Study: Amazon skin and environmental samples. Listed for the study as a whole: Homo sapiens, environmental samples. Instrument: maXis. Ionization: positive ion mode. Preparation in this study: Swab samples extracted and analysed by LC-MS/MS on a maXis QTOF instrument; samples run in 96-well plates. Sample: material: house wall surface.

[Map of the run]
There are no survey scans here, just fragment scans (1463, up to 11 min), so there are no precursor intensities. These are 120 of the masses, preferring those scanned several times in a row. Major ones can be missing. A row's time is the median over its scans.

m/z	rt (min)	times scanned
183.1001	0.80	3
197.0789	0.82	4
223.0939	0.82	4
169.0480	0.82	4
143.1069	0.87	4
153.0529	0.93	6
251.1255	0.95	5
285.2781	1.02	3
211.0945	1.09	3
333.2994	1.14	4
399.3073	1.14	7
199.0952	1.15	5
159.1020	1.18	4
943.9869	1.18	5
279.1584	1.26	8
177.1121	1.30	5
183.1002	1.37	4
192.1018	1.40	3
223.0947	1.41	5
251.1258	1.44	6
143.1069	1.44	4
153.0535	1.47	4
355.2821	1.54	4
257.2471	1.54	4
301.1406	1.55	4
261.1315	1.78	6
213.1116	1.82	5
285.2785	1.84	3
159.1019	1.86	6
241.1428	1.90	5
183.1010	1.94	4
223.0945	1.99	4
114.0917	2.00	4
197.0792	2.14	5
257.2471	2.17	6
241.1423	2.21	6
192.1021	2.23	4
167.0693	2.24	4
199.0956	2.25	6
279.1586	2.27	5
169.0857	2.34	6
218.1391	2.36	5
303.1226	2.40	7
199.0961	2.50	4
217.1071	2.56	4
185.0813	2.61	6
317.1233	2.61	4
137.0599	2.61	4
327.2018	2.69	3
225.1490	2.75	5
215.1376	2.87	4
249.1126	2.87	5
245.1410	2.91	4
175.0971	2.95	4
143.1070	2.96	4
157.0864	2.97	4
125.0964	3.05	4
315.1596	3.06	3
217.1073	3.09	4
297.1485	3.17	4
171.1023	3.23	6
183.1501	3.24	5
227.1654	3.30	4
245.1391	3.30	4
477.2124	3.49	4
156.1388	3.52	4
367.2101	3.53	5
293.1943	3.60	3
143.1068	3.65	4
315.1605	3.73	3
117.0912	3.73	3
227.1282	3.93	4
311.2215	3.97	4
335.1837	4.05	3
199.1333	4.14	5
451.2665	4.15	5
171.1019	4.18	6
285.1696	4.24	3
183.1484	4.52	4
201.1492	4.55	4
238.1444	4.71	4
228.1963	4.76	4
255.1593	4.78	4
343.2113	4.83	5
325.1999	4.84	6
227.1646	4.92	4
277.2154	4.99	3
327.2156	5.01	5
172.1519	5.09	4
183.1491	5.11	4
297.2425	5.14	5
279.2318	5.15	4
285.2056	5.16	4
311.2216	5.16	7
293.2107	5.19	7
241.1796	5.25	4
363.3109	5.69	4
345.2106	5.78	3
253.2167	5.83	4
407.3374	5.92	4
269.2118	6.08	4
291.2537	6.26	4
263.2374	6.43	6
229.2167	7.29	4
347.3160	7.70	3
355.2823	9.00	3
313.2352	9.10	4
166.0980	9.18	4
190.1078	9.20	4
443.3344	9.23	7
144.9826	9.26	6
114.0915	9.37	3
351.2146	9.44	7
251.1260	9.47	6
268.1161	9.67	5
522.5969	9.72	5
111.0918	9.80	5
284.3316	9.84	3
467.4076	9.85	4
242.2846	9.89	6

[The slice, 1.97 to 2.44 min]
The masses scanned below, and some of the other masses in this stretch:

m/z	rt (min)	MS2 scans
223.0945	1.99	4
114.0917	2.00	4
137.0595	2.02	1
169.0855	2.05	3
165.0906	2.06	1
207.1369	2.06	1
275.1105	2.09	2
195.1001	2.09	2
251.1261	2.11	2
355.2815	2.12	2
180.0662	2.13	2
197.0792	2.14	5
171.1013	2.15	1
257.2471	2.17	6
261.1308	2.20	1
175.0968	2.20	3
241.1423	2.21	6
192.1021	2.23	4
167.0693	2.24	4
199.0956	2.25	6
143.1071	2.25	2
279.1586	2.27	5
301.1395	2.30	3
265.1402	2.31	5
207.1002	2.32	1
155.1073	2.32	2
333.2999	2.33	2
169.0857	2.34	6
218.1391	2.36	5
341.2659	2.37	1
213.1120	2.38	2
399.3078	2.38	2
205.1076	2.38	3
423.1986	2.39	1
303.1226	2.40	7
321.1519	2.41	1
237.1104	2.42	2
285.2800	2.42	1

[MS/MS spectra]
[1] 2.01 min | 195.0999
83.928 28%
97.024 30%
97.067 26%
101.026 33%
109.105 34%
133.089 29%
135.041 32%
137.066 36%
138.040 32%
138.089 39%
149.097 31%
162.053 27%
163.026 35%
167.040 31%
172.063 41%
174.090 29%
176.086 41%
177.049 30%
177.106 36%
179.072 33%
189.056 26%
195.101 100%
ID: No annotation.

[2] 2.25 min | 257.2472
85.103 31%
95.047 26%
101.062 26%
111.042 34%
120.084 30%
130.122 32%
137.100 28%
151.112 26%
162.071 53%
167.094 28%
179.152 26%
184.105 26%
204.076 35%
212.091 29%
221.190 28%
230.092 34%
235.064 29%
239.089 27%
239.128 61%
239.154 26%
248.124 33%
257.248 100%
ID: Ion formula probably C16H33O2+. Some main peaks are unassigned, so the spectrum may be mixed.

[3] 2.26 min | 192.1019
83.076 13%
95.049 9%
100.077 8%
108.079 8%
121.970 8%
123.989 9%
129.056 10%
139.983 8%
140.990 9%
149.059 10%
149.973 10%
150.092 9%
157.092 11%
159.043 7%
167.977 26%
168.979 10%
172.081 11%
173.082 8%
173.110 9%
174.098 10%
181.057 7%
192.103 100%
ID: Ion formula probably C11H14NO2+.

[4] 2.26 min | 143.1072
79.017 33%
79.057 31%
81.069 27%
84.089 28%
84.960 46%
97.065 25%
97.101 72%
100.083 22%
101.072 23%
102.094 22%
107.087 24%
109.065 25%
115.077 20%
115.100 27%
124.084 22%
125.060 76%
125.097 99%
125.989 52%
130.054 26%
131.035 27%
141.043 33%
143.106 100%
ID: The ion is C8H15O2+. Some main peaks are unassigned, so the spectrum may be mixed.

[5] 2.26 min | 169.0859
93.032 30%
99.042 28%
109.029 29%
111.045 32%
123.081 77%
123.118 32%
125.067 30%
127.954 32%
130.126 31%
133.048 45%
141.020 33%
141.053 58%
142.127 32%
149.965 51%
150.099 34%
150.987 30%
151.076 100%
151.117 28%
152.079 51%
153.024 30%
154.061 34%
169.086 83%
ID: C9H13O3+; most likely C9H12O3 as [M+H]+. No structure assigned.

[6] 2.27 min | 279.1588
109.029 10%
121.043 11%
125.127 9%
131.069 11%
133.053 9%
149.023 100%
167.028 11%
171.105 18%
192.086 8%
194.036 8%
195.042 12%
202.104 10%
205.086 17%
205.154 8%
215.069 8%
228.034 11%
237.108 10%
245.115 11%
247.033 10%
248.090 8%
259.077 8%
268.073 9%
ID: Tentatively Dibutyl phthalate, CCCCOC(=O)c1ccccc1C(=O)OCCCC or a related isomer (C16H22O4, [M+H]+). Class: Benzene and substituted derivatives.
Ranked candidates for C16H22O4 [M+H]+: Dibutyl phthalate, CCCCOC(=O)c1ccccc1C(=O)OCCCC (0.24); other (0.76)
Peak formulas, by exact mass: 109.029: C6H5O2+; 149.023: C8H5O3+; 205.086: C12H13O3+ loss of C4H10O

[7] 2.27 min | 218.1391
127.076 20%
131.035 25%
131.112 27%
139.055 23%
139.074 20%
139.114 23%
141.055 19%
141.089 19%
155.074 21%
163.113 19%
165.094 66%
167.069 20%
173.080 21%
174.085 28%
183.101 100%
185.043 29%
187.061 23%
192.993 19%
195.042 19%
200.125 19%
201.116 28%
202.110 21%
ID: The ion is C10H20NO4+. Some main peaks are unassigned, so the spectrum may be mixed.

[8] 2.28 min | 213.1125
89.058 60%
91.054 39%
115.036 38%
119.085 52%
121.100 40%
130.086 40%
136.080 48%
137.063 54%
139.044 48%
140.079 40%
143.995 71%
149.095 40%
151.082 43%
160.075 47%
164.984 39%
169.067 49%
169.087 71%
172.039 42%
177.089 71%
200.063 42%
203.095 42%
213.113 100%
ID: Ion formula probably C11H17O4+. Some main peaks are unassigned, so the spectrum may be mixed.

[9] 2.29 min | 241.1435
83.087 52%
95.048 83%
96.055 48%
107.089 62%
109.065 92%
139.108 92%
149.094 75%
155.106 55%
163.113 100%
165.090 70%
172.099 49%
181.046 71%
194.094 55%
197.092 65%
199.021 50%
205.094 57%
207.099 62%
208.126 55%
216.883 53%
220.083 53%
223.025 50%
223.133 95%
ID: Ion formula probably C13H21O4+. Some main peaks are unassigned, so the spectrum may be mixed.

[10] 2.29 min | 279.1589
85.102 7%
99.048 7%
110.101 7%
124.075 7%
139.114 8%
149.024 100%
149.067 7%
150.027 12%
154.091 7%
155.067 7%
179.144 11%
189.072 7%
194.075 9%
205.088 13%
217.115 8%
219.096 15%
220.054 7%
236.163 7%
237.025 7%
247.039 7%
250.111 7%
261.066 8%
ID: Tentatively Dibutyl phthalate, CCCCOC(=O)c1ccccc1C(=O)OCCCC or a related isomer (C16H22O4, [M+H]+). Class: Benzene and substituted derivatives.
Ranked candidates for C16H22O4 [M+H]+: Dibutyl phthalate, CCCCOC(=O)c1ccccc1C(=O)OCCCC (0.24); Butyl isobutyl phthalate, CCCCOC(=O)c1ccccc1C(=O)OCC(C)C (0.07); other (0.69)
Peak formulas, by exact mass: 85.102: C6H13+; 149.024: C8H5O3+; 179.144: C12H19O+

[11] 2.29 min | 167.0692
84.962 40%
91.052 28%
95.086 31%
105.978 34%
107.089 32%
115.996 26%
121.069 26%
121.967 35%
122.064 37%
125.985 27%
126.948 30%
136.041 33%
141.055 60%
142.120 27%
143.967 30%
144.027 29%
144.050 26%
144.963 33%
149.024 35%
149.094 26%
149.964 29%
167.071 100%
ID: Fragments with one fitting formula: 95.086 C7H11+.

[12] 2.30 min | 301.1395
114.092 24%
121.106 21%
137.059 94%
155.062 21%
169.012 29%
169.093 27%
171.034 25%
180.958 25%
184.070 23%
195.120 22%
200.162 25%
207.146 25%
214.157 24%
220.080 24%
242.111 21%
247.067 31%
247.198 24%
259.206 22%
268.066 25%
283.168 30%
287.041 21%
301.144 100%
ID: Comes out with scan 6, and the two masses fit one molecule, C16H22O4, as [M+H]+ there and [M+Na]+ here. Without that clue: Fragments with one fitting formula: 114.092 C6H12NO+.

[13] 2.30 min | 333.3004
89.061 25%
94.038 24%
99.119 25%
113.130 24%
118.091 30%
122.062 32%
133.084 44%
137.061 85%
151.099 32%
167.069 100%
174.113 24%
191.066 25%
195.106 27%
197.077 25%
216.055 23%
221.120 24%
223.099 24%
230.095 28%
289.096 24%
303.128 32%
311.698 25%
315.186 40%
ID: Ion formula probably C19H41O4+. Some main peaks are unassigned, so the spectrum may be mixed.

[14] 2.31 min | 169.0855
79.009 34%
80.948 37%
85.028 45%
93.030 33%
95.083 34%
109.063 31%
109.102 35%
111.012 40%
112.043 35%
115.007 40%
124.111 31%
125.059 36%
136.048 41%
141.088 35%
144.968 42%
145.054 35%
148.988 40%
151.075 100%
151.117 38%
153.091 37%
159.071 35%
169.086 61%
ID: Ion formula probably C9H13O3+. Some main peaks are unassigned, so the spectrum may be mixed.

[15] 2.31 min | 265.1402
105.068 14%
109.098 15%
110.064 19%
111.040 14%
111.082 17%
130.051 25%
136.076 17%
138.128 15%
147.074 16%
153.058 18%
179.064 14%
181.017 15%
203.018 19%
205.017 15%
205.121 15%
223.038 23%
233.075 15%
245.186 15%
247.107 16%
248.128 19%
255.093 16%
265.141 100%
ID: Ion formula probably C13H22NaO4+. Another ion of the same compound would help confirm this. Some main peaks are unassigned, so the spectrum may be mixed.

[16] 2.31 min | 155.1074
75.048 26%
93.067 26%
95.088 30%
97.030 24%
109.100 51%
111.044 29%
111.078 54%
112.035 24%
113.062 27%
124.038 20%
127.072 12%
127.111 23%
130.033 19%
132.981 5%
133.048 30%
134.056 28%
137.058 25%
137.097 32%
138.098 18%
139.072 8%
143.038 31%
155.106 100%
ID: The ion is C9H15O2+.

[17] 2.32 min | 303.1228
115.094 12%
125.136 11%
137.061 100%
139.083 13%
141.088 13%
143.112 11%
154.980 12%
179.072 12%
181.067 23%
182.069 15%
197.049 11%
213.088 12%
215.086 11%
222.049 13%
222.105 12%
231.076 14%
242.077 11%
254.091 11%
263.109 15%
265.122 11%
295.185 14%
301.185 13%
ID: Ion formula probably C17H19O5+. Some main peaks are unassigned, so the spectrum may be mixed.

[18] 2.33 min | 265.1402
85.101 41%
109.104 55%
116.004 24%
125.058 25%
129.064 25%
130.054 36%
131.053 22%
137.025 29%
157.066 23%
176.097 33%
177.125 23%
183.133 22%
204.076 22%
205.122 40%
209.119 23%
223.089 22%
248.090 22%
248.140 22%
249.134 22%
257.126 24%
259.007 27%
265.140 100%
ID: Ion formula probably C13H22NaO4+. Another ion of the same compound would help confirm this. Some main peaks are unassigned, so the spectrum may be mixed.

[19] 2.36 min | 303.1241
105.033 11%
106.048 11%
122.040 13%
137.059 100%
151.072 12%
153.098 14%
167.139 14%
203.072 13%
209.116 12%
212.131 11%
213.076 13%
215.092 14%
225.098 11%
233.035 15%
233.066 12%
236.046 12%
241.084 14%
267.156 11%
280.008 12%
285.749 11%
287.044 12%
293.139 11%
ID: Ion formula probably C17H19O5+.

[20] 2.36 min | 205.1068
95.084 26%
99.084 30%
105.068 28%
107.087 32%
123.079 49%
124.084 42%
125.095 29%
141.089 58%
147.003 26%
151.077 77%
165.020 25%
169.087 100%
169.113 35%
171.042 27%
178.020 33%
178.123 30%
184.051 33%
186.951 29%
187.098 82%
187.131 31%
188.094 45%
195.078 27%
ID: Ion formula probably C9H17O5+. Some main peaks are unassigned, so the spectrum may be mixed.

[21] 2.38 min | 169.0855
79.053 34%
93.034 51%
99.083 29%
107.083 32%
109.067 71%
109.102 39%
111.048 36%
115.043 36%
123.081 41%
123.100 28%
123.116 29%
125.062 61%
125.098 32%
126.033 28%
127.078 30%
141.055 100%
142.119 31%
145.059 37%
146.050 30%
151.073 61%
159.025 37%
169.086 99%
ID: Ion formula probably C9H13O3+.

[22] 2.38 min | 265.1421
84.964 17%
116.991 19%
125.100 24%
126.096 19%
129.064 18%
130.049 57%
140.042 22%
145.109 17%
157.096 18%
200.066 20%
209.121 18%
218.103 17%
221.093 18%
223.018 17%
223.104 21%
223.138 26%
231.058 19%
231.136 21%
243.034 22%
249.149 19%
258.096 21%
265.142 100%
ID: Ion formula probably C15H21O4+. A better scan would help confirm this. Some main peaks are unassigned, so the spectrum may be mixed.

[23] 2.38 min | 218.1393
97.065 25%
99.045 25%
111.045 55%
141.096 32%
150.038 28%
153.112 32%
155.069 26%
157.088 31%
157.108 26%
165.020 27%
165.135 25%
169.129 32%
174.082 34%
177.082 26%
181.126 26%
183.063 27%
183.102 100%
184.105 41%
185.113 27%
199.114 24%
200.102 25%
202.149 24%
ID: Ion formula probably C10H20NO4+. Some main peaks are unassigned, so the spectrum may be mixed.

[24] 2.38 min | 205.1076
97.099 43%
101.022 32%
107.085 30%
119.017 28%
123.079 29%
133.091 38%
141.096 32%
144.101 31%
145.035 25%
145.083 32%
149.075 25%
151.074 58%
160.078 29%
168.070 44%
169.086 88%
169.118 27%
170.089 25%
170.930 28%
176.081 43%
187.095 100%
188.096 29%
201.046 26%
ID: The ion is C9H17O5+. Some main peaks are unassigned, so the spectrum may be mixed.

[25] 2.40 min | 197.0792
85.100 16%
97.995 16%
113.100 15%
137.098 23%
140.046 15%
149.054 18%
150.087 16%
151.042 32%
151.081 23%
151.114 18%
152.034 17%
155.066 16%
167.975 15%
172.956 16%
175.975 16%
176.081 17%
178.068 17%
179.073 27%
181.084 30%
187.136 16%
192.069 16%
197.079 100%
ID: The ion is C8H14NaO4+. Another ion of the same compound would help confirm this. Some main peaks are unassigned, so the spectrum may be mixed.

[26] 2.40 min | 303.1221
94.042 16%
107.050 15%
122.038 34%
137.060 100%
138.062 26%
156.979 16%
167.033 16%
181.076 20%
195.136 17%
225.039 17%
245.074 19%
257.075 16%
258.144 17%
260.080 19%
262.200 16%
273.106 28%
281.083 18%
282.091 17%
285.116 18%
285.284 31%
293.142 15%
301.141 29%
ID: Ion formula probably C17H19O5+. Some main peaks are unassigned, so the spectrum may be mixed.

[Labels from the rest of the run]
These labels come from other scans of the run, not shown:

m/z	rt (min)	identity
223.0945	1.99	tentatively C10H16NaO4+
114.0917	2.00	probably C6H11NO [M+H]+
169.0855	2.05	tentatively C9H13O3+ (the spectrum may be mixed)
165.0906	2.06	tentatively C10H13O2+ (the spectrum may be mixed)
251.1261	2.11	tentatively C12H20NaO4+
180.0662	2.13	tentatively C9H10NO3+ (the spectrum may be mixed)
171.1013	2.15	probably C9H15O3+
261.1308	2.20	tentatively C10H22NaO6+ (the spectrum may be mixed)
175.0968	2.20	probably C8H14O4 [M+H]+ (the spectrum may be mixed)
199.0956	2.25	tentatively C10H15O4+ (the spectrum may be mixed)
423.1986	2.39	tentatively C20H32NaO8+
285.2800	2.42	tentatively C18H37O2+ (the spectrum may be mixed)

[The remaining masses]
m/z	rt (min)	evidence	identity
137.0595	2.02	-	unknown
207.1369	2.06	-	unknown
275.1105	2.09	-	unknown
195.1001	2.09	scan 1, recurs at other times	unknown (perhaps background, or a peak's tail)
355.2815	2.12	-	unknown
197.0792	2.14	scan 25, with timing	probably [M+Na]+ of the molecule that gives 175.0968 (C8H14O4)
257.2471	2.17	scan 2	tentatively C16H33O2+ (the spectrum may be mixed)
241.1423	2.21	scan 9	tentatively C13H21O4+ (the spectrum may be mixed)
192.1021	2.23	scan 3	tentatively C11H14NO2+
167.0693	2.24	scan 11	unknown
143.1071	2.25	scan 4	probably C8H15O2+ (the spectrum may be mixed)
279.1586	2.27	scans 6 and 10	tentatively Dibutyl phthalate or an isomer, C16H22O4 [M+H]+, usually a lab contaminant
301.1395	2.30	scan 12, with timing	probably [M+Na]+ of the molecule that gives 279.1586 (tentatively Dibutyl phthalate or an isomer), usually a lab contaminant
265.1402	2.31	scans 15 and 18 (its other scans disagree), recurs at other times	tentatively C13H22NaO4+ (the spectrum may be mixed) (perhaps background, or a peak's tail)
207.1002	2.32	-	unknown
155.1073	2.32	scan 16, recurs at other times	probably C9H15O2+ (perhaps background, or a peak's tail)
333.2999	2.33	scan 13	tentatively C19H41O4+ (the spectrum may be mixed)
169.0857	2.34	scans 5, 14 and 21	probably C9H12O3 [M+H]+
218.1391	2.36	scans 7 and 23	probably C10H20NO4+ (the spectrum may be mixed)
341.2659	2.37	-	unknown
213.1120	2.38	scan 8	tentatively C11H17O4+ (the spectrum may be mixed)
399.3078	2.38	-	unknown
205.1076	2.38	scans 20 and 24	tentatively C9H17O5+ (the spectrum may be mixed)
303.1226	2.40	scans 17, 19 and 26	tentatively C17H19O5+ (the spectrum may be mixed)
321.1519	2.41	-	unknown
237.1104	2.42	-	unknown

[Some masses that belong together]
- At 2.20 min, 2 masses probably come from one molecule, C8H14O4: 175.0968 [M+H]+ and 197.0792 [M+Na]+.
- At 2.27 min, 2 masses probably come from one molecule, tentatively Dibutyl phthalate or an isomer (C16H22O4), usually a lab contaminant: 279.1586 [M+H]+ and 301.1395 [M+Na]+.